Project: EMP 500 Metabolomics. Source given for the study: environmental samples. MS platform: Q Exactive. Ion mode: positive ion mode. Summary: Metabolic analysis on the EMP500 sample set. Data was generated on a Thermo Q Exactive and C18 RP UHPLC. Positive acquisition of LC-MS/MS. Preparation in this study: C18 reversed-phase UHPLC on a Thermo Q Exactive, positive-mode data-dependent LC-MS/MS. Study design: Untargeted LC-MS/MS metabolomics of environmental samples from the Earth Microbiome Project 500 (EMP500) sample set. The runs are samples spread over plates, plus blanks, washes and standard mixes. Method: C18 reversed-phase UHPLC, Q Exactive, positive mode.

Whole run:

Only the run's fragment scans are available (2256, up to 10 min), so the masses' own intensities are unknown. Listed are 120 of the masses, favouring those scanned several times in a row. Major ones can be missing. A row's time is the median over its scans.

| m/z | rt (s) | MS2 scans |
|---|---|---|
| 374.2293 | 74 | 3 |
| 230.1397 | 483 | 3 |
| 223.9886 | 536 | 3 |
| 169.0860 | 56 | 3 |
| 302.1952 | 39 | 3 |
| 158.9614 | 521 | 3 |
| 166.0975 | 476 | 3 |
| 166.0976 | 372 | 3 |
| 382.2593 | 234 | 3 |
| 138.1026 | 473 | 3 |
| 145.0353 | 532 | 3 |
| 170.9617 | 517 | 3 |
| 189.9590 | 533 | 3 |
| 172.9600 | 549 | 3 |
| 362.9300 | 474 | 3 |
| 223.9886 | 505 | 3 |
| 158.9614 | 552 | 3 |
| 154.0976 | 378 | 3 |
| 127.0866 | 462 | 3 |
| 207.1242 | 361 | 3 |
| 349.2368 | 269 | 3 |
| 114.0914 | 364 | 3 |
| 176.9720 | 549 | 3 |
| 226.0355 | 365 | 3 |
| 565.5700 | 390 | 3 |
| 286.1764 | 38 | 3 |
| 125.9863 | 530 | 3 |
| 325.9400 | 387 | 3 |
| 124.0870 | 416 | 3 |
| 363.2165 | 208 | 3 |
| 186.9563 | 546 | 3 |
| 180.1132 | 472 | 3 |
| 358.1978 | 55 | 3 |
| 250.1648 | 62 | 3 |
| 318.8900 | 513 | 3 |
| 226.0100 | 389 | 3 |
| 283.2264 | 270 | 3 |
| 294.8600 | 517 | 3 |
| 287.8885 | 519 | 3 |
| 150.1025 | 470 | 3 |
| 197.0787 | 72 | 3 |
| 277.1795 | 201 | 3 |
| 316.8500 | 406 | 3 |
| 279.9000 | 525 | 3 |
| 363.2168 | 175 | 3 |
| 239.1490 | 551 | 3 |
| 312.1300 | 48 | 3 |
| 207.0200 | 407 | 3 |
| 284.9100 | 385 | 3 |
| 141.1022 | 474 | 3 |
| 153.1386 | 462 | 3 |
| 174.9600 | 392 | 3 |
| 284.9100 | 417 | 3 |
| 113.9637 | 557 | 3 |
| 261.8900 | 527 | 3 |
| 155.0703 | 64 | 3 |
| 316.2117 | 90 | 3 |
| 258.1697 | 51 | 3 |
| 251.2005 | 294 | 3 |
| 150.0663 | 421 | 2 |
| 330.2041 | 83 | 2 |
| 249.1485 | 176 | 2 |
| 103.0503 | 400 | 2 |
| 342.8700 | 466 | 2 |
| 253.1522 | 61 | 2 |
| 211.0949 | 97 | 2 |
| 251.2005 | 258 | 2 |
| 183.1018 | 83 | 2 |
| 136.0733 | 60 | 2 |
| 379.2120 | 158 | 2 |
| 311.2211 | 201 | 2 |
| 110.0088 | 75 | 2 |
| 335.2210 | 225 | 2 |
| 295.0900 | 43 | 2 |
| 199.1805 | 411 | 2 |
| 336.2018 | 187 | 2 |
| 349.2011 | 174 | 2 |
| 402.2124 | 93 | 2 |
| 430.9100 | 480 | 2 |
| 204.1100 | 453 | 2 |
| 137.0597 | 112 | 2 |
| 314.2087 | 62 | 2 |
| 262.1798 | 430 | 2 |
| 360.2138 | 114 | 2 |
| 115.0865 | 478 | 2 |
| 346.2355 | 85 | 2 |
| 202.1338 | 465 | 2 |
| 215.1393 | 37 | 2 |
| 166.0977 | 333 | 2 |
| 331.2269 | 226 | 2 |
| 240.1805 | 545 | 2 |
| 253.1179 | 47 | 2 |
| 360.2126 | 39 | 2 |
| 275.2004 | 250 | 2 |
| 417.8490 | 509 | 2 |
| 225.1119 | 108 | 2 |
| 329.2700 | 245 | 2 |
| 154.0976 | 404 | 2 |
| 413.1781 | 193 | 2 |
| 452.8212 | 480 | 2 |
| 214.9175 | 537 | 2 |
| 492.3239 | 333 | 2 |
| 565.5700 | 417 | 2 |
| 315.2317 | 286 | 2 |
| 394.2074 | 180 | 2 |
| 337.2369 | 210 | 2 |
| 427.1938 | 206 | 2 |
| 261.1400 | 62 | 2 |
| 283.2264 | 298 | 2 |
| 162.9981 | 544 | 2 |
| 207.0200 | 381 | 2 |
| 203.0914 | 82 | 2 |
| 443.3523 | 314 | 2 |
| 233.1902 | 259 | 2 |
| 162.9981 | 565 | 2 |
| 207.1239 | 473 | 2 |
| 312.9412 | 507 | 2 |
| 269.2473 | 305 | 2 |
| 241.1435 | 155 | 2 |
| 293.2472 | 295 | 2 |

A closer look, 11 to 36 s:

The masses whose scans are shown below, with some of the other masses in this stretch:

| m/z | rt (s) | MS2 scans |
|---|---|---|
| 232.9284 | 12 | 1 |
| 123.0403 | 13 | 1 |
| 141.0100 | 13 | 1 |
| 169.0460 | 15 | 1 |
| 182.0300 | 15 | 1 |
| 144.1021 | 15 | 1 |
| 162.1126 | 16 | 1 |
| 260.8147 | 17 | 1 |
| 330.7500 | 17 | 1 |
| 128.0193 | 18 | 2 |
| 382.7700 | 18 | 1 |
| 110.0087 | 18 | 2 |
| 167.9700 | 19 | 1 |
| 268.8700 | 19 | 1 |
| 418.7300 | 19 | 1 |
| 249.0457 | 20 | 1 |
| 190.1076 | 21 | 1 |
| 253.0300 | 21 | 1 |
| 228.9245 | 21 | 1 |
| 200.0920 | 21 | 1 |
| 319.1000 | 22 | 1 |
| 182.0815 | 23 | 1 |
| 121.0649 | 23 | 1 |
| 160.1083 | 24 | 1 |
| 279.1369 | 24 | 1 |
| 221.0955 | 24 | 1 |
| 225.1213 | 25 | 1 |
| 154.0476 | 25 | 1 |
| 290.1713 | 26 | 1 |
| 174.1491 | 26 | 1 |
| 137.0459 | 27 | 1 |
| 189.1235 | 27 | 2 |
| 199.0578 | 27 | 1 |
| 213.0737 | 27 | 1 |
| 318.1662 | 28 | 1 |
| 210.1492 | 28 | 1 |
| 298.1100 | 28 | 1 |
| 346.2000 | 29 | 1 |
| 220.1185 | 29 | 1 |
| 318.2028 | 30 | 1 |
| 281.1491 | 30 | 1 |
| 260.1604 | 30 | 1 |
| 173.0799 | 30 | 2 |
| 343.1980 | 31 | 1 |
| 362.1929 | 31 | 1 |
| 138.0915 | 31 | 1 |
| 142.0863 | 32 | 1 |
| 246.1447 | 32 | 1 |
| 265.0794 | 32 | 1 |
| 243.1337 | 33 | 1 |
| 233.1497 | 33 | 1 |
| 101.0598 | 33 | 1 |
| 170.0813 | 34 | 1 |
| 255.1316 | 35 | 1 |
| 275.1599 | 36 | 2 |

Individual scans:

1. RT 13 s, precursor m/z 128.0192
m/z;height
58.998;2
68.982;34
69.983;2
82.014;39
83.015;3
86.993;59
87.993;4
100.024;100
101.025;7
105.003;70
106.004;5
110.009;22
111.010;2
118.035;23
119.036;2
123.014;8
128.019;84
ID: Probably not a sample metabolite as such: magnesium adduct ion, MgC3H6NO3+.

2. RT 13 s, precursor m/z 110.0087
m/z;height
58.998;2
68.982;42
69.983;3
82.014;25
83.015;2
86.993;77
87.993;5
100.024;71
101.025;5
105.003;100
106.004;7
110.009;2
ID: Probably not a sample metabolite as such: magnesium adduct ion, MgC3H4NO2+.

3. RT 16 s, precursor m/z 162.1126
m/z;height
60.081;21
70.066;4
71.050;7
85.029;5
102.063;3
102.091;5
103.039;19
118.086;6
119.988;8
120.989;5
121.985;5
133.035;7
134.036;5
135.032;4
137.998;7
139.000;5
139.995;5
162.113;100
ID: Composition C7H16NO3+; not identified further.
Peak assignments:
- 60.081 = C3H10N+
- 70.066 = C4H8N+ (loss of C3H8O3)
- 71.050 = C4H7O+ (loss of C3H9NO2)
- 85.029 = C4H5O2+
- 102.091 = C5H12NO+ (loss of C2H4O2)
- 103.039 = C4H7O3+ (loss of C3H9N)
- 118.086 = C5H12NO2+ (loss of C2H4O)
- 162.113 = C7H16NO3+ precursor

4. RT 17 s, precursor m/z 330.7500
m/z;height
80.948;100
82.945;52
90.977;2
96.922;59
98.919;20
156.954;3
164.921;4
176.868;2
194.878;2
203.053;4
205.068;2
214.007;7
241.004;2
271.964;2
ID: Reads as inorganic or metal-containing ion.

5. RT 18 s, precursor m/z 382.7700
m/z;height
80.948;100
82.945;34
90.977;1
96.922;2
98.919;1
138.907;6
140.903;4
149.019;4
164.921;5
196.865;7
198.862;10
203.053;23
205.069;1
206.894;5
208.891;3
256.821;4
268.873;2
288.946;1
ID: Reads as inorganic or metal-containing ion.

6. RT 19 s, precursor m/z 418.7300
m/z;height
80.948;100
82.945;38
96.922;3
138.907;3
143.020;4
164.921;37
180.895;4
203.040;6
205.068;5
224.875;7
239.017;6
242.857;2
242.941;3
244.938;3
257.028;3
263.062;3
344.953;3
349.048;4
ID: Reads as inorganic or metal-containing ion.

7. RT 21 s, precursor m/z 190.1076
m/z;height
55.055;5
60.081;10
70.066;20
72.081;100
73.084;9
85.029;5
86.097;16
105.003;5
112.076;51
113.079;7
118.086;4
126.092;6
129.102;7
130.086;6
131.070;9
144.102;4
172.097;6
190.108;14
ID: Composition C8H16NO4+; not identified further.
Peak assignments:
- 55.055 = C4H7+
- 60.081 = C3H10N+
- 70.066 = C4H8N+
- 72.081 = C4H10N+
- 85.029 = C4H5O2+
- 86.097 = C5H12N+
- 112.076 = C6H10NO+ (loss of C2H6O3)
- 126.092 = C7H12NO+ (loss of CH2O2 + H2O)
- 130.086 = C6H12NO2+ (loss of C2H4O2)
- 131.070 = C6H11O3+ (loss of C2H5NO)
- 144.102 = C7H14NO2+ (loss of CH2O2)
- 172.097 = C8H14NO3+ (loss of H2O)
- 190.108 = C8H16NO4+ precursor

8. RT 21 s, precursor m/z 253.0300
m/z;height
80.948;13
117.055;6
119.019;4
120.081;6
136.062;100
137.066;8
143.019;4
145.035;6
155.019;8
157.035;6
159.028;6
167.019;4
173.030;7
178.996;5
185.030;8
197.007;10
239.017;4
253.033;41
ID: Fragments with one fitting formula: 117.055 C5H9O3+.

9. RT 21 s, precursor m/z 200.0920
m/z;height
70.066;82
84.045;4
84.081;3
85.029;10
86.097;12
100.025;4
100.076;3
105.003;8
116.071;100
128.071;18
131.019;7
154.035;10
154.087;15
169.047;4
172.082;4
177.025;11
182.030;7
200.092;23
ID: C9H14NO4+; most likely C9H13NO4 as [M+H]+. No structure assigned. Likely class: Carboxylic acids and derivatives.
Peak assignments:
- 70.066 = C4H8N+
- 84.045 = C4H6NO+
- 85.029 = C4H5O2+
- 86.097 = C5H12N+
- 116.071 = C5H10NO2+ (loss of C4H4O2)
- 128.071 = C6H10NO2+ (loss of C3H4O2)
- 154.087 = C8H12NO2+ (loss of CH2O2)
- 200.092 = C9H14NO4+ precursor
Structure candidates for C9H13NO4 [M+H]+, most likely first:
- 1-(3-oxobutanoyl)pyrrolidine-2-carboxylic acid, CC(=O)CC(=O)N1CCCC1C(=O)O (in silico) 14%
- 1-(4-oxobutanoyl)pyrrolidine-2-carboxylic acid, O=CCCC(=O)N1CCCC1C(=O)O 6%
- (2-oxo-2-pyrrolidin-2-ylacetyl) propanoate, CCC(=O)OC(=O)C(=O)C1CCCN1 6%
- something else 74%

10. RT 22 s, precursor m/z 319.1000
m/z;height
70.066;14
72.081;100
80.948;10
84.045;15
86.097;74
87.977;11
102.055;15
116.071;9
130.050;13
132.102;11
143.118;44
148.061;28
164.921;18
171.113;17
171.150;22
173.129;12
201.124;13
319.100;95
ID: Fragments with one fitting formula: 130.050 C5H8NO3+, 116.071 C5H10NO2+, 102.055 C4H8NO2+, 86.097 C5H12N+, 84.045 C4H6NO+, 72.081 C4H10N+, 70.066 C4H8N+. Often a marker: 86.097 (leucine or isoleucine immonium), 84.045 (glutamate or glutamine fragment); isomers are possible.

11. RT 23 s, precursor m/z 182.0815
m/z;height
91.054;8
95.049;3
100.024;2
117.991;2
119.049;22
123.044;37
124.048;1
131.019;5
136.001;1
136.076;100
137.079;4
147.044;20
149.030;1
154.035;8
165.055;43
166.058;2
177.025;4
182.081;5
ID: [M+H]+ of Tyrosine (C9H11NO3); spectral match. NC(Cc1ccc(O)cc1)C(=O)O. Compound class: Organic acids and derivatives > Carboxylic acids and derivatives.
Peak assignments:
- 91.054 = C7H7+ (loss of C2H5NO3)
- 95.049 = C6H7O+ (loss of C3H5NO2)
- 119.049 = C8H7O+ (loss of CH5NO2)
- 123.044 = C7H7O2+ (loss of C2H5NO)
- 136.076 = C8H10NO+ (loss of CH2O2)
- 147.044 = C9H7O2+ (loss of H2O + NH3)
- 165.055 = C9H9O3+ (loss of NH3)
- 182.081 = C9H12NO3+ precursor

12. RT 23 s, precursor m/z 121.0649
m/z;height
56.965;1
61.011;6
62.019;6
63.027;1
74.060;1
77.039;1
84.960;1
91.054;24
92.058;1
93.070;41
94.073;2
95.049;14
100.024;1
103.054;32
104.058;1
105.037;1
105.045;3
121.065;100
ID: Composition C8H9O+; not identified further.
Peak assignments:
- 91.054 = C7H7+ (loss of CH2O)
- 93.070 = C7H9+ (loss of CO)
- 95.049 = C6H7O+ (loss of C2H2)
- 103.054 = C8H7+ (loss of H2O)
- 121.065 = C8H9O+ precursor

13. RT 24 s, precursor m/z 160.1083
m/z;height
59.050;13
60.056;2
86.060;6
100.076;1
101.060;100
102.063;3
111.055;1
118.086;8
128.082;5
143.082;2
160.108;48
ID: C6H14N3O2+; most likely C6H13N3O2 as [M+H]+. No structure assigned. Likely class: Carboxylic acids and derivatives.
Peak assignments:
- 59.050 = C3H7O+
- 86.060 = C4H8NO+ (loss of C2H6N2O)
- 101.060 = C5H9O2+ (loss of CH5N3)
- 118.086 = C5H12NO2+ (loss of CH2N2)
- 128.082 = C5H10N3O+ (loss of CH4O)
- 160.108 = C6H14N3O2+ precursor
Structure candidates for C6H13N3O2 [M+H]+, most likely first:
- Guanidinobutyric acid methyl ester, COC(=O)CCCNC(=N)N 36%
- delta-guanidinovaleric acid, N=C(N)NCCCCC(=O)O 7%
- something else 57%

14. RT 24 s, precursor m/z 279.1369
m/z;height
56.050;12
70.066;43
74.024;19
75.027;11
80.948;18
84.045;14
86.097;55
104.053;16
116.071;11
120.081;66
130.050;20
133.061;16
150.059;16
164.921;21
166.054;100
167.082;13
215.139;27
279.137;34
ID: C11H23N2O4S+; most likely C11H22N2O4S as [M+H]+. No structure assigned. Likely class: Carboxylic acids and derivatives.
Peak assignments:
- 56.050 = C3H6N+
- 70.066 = C4H8N+
- 74.024 = C2H4NO2+
- 75.027 = C3H7S+
- 84.045 = C4H6NO+
- 86.097 = C5H12N+
- 104.053 = C4H10NS+
- 116.071 = C5H10NO2+
- 120.081 = C8H10N+
- 130.050 = C5H8NO3+
- 133.061 = C4H9N2O3+
- 150.059 = C5H12NO2S+
- 166.054 = C5H12NO3S+
- 167.082 = C8H11N2O2+
- 215.139 = C10H19N2O3+ (loss of CH4OS)
- 279.137 = C11H23N2O4S+ precursor

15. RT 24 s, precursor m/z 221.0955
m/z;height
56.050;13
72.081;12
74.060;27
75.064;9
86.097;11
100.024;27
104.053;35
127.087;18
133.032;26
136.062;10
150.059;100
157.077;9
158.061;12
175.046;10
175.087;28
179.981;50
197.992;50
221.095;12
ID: C8H17N2O3S+; most likely C8H16N2O3S as [M+H]+. No structure assigned. Likely class: Carboxylic acids and derivatives.
Peak assignments:
- 56.050 = C3H6N+
- 72.081 = C4H10N+
- 74.060 = C3H8NO+
- 86.097 = C5H12N+
- 104.053 = C4H10NS+
- 127.087 = C6H11N2O+ (loss of C2H6O2S)
- 133.032 = C5H9O2S+ (loss of C3H8N2O)
- 150.059 = C5H12NO2S+ (loss of C3H5NO)
- 221.095 = C8H17N2O3S+ precursor
Structure candidates for C8H16N2O3S [M+H]+, most likely first:
- Alanyl-methionine, CSCCC(NC(=O)C(C)N)C(=O)O 38%
- 2-(3-aminopropanoylamino)-4-methylsulfanylbutanoic acid, CSCCC(NC(=O)CCN)C(=O)O 10%
- something else 52%

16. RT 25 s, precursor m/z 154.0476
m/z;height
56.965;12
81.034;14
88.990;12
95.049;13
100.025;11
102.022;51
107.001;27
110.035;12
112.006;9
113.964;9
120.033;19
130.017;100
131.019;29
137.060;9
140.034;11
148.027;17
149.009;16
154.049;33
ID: No confident match or formula.

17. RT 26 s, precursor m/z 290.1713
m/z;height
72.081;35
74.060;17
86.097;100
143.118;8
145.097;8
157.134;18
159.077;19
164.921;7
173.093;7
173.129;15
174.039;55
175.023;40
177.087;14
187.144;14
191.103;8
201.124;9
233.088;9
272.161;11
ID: C12H24N3O5+; most likely C12H23N3O5 as [M+H]+. No structure assigned.
Peak assignments:
- 72.081 = C4H10N+
- 74.060 = C3H8NO+
- 86.097 = C5H12N+
- 143.118 = C7H15N2O+
- 145.097 = C6H13N2O2+
- 157.134 = C8H17N2O+
- 159.077 = C6H11N2O3+
- 173.093 = C7H13N2O3+
- 173.129 = C8H17N2O2+
- 174.039 = C6H8NO5+
- 177.087 = C6H13N2O4+
- 187.144 = C9H19N2O2+
- 191.103 = C7H15N2O4+ (loss of C5H9NO)
- 201.124 = C9H17N2O3+ (loss of C3H7NO2)
- 272.161 = C12H22N3O4+ (loss of H2O)
Structure candidates for C12H23N3O5 [M+H]+, most likely first:
- Leu-Ala-Ser, CC(C)CC(N)C(=O)NC(C)C(=O)NC(CO)C(=O)O 7%
- Ile-Ala-Ser, CCC(C)C(N)C(=O)NC(C)C(=O)NC(CO)C(=O)O 6%
- something else 87%

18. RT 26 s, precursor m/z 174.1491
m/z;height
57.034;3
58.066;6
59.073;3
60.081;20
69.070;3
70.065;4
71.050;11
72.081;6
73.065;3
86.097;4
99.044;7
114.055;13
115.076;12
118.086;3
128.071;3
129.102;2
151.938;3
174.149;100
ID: Composition C9H20NO2+; not identified further.
Peak assignments:
- 57.034 = C3H5O+
- 58.066 = C3H8N+
- 60.081 = C3H10N+
- 69.070 = C5H9+
- 70.065 = C4H8N+
- 71.050 = C4H7O+
- 72.081 = C4H10N+
- 73.065 = C4H9O+
- 86.097 = C5H12N+ (loss of C4H8O2)
- 115.076 = C6H11O2+ (loss of C3H9N)
- 118.086 = C5H12NO2+ (loss of C4H8)
- 174.149 = C9H20NO2+ precursor

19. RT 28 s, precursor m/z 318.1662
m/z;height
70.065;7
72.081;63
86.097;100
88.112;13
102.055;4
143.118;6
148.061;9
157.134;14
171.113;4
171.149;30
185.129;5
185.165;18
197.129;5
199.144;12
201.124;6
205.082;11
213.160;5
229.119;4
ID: C13H24N3O6+; most likely C13H23N3O6 as [M+H]+. No structure assigned.
Peak assignments:
- 70.065 = C4H8N+
- 72.081 = C4H10N+
- 86.097 = C5H12N+
- 88.112 = C5H14N+
- 102.055 = C4H8NO2+
- 143.118 = C7H15N2O+
- 148.061 = C5H10NO4+
- 157.134 = C8H17N2O+
- 171.113 = C8H15N2O2+
- 171.149 = C9H19N2O+
- 185.129 = C9H17N2O2+
- 185.165 = C10H21N2O+
- 197.129 = C10H17N2O2+
- 199.144 = C10H19N2O2+
- 201.124 = C9H17N2O3+
- 205.082 = C7H13N2O5+
- 213.160 = C11H21N2O2+
- 229.119 = C10H17N2O4+ (loss of C3H7NO2)
Structure candidates for C13H23N3O6 [M+H]+, most likely first:
- Ala-Val-Glu, CC(N)C(=O)NC(C(=O)NC(CCC(=O)O)C(=O)O)C(C)C 9%
- Val-Ala-Glu, CC(NC(=O)C(N)C(C)C)C(=O)NC(CCC(=O)O)C(=O)O 7%
- Gly-Ile-Glu, CCC(C)C(NC(=O)CN)C(=O)NC(CCC(=O)O)C(=O)O 3%
- something else 81%

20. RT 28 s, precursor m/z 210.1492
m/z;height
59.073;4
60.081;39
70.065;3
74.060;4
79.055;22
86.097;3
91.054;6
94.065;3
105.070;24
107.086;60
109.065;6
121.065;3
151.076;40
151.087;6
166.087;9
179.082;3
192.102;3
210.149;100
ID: Composition C12H20NO2+; not identified further.
Peak assignments:
- 60.081 = C3H10N+
- 70.065 = C4H8N+
- 74.060 = C3H8NO+
- 79.055 = C6H7+
- 86.097 = C5H12N+
- 91.054 = C7H7+
- 94.065 = C6H8N+
- 105.070 = C8H9+
- 107.086 = C8H11+
- 109.065 = C7H9O+
- 121.065 = C8H9O+ (loss of C4H11NO)
- 151.076 = C9H11O2+ (loss of C3H9N)
- 166.087 = C9H12NO2+ (loss of C3H8)
- 210.149 = C12H20NO2+ precursor

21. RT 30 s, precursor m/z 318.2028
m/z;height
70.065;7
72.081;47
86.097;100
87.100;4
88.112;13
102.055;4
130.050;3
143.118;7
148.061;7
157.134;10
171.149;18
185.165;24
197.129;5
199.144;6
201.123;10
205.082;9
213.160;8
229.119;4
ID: C14H28N3O5+; most likely C14H27N3O5 as [M+H]+. No structure assigned. Likely class: Polypeptides.
Peak assignments:
- 70.065 = C4H8N+
- 72.081 = C4H10N+
- 86.097 = C5H12N+
- 88.112 = C5H14N+
- 102.055 = C4H8NO2+
- 143.118 = C7H15N2O+
- 148.061 = C5H10NO4+
- 157.134 = C8H17N2O+
- 171.149 = C9H19N2O+
- 185.165 = C10H21N2O+
- 197.129 = C10H17N2O2+
- 199.144 = C10H19N2O2+
- 201.123 = C9H17N2O3+
- 205.082 = C7H13N2O5+
- 213.160 = C11H21N2O2+
- 229.119 = C10H17N2O4+ (loss of C4H11NO)

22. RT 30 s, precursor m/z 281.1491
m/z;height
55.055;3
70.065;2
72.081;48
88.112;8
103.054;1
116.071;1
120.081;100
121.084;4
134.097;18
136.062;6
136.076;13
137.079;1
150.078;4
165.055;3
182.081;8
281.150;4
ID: C14H21N2O4+; most likely C14H20N2O4 as [M+H]+. No structure assigned. Likely class: Carboxylic acids and derivatives.
Peak assignments:
- 72.081 = C4H10N+
- 88.112 = C5H14N+
- 120.081 = C8H10N+
- 134.097 = C9H12N+
- 136.076 = C8H10NO+
- 182.081 = C9H12NO3+ (loss of C5H9NO)
- 281.150 = C14H21N2O4+ precursor
Structure candidates for C14H20N2O4 [M+H]+, most likely first:
- Val-Tyr, CC(C)C(N)C(=O)NC(Cc1ccc(O)cc1)C(=O)O 11%
- something else 89%

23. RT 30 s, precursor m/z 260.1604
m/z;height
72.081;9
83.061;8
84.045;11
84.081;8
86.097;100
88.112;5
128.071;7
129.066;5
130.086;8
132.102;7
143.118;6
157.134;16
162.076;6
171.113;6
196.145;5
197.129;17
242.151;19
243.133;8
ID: C11H22N3O4+; most likely C11H21N3O4 as [M+H]+. No structure assigned.
Peak assignments:
- 72.081 = C4H10N+
- 83.061 = C4H7N2+
- 84.045 = C4H6NO+
- 84.081 = C5H10N+
- 86.097 = C5H12N+
- 88.112 = C5H14N+
- 128.071 = C6H10NO2+
- 129.066 = C5H9N2O2+
- 130.086 = C6H12NO2+
- 132.102 = C6H14NO2+
- 143.118 = C7H15N2O+
- 157.134 = C8H17N2O+
- 162.076 = C6H12NO4+ (loss of C5H10N2)
- 171.113 = C8H15N2O2+ (loss of C3H7NO2)
- 196.145 = C10H18N3O+ (loss of CH2O2 + H2O)
- 197.129 = C10H17N2O2+ (loss of CH5NO2)
- 242.151 = C11H20N3O3+ (loss of H2O)
- 243.133 = C11H19N2O4+ (loss of NH3)

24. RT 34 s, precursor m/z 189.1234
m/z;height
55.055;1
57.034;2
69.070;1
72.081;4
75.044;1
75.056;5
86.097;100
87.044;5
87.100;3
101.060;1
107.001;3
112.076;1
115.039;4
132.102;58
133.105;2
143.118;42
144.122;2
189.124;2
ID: C8H17N2O3+; most likely C8H16N2O3 as [M+H]+. No structure assigned. Likely class: Carboxylic acids and derivatives.
Peak assignments:
- 75.056 = C2H7N2O+
- 86.097 = C5H12N+
- 87.044 = C4H7O2+
- 115.039 = C5H7O3+ (loss of C3H10N2)
- 132.102 = C6H14NO2+ (loss of C2H3NO)
- 143.118 = C7H15N2O+ (loss of CH2O2)
- 189.124 = C8H17N2O3+ precursor
Structure candidates for C8H16N2O3 [M+H]+, most likely first:
- Gly-Ile, CCC(C)C(NC(=O)CN)C(=O)O 15%
- Gly-Leu, CC(C)CC(NC(=O)CN)C(=O)O 12%
- something else 73%

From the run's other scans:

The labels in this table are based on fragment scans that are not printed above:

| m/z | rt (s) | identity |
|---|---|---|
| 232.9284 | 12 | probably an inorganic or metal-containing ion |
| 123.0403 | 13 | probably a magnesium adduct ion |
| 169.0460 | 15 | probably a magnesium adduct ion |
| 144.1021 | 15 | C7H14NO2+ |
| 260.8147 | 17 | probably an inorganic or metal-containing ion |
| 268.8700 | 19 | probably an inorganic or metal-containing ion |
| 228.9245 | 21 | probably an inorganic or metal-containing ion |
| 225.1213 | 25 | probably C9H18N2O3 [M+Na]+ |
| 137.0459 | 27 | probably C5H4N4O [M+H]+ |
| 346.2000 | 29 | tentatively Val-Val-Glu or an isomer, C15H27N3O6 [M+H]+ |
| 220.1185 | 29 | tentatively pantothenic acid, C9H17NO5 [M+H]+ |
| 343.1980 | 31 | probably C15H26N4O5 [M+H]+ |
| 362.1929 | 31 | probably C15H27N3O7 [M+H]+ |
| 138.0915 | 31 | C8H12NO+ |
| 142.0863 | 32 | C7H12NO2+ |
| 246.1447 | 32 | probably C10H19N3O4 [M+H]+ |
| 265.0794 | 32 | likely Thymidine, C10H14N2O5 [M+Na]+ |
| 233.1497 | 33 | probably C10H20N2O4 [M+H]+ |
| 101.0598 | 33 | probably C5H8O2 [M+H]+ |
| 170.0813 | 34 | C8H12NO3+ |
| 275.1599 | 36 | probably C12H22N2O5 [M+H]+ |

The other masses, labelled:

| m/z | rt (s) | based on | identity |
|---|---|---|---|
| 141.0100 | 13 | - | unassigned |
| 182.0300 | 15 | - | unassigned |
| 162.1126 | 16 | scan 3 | C7H16NO3+ |
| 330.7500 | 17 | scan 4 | probably an inorganic or metal-containing ion |
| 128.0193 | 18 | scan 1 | probably a magnesium adduct ion |
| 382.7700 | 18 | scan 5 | probably an inorganic or metal-containing ion |
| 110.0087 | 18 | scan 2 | probably a magnesium adduct ion |
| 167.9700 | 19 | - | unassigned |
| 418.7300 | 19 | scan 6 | probably an inorganic or metal-containing ion |
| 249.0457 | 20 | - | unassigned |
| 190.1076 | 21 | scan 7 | C8H16NO4+ |
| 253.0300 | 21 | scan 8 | unassigned |
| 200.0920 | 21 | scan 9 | probably C9H13NO4 [M+H]+ |
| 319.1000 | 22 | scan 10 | unassigned |
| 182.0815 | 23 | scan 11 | putatively Tyrosine, C9H11NO3 [M+H]+ |
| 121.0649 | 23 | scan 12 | C8H9O+ |
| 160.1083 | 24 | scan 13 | probably C6H13N3O2 [M+H]+ |
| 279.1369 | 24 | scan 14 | probably C11H22N2O4S [M+H]+ |
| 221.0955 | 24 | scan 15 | probably C8H16N2O3S [M+H]+ |
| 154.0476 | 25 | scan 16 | unassigned |
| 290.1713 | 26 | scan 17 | probably C12H23N3O5 [M+H]+ |
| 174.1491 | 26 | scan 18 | C9H20NO2+ |
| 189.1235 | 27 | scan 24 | probably C8H16N2O3 [M+H]+ |
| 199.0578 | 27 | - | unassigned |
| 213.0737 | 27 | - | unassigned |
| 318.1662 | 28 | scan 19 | probably C13H23N3O6 [M+H]+ |
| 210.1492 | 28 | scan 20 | C12H20NO2+ |
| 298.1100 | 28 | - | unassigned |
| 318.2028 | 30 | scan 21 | probably C14H27N3O5 [M+H]+ |
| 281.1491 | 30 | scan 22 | probably C14H20N2O4 [M+H]+ |
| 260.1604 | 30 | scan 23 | probably C11H21N3O4 [M+H]+ |
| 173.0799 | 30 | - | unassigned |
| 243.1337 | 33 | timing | probably [M+H-NH3]+ of the molecule that gives 260.1604 (C11H21N3O4) |
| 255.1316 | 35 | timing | probably [M+Na]+ of the molecule that gives 233.1497 (C10H20N2O4) |

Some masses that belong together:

- At 30 s, 2 masses probably come from one molecule, C11H21N3O4: 260.1604 [M+H]+ and 243.1337 [M+H-NH3]+.
- At 33 s, 2 masses probably come from one molecule, C10H20N2O4: 233.1497 [M+H]+ and 255.1316 [M+Na]+.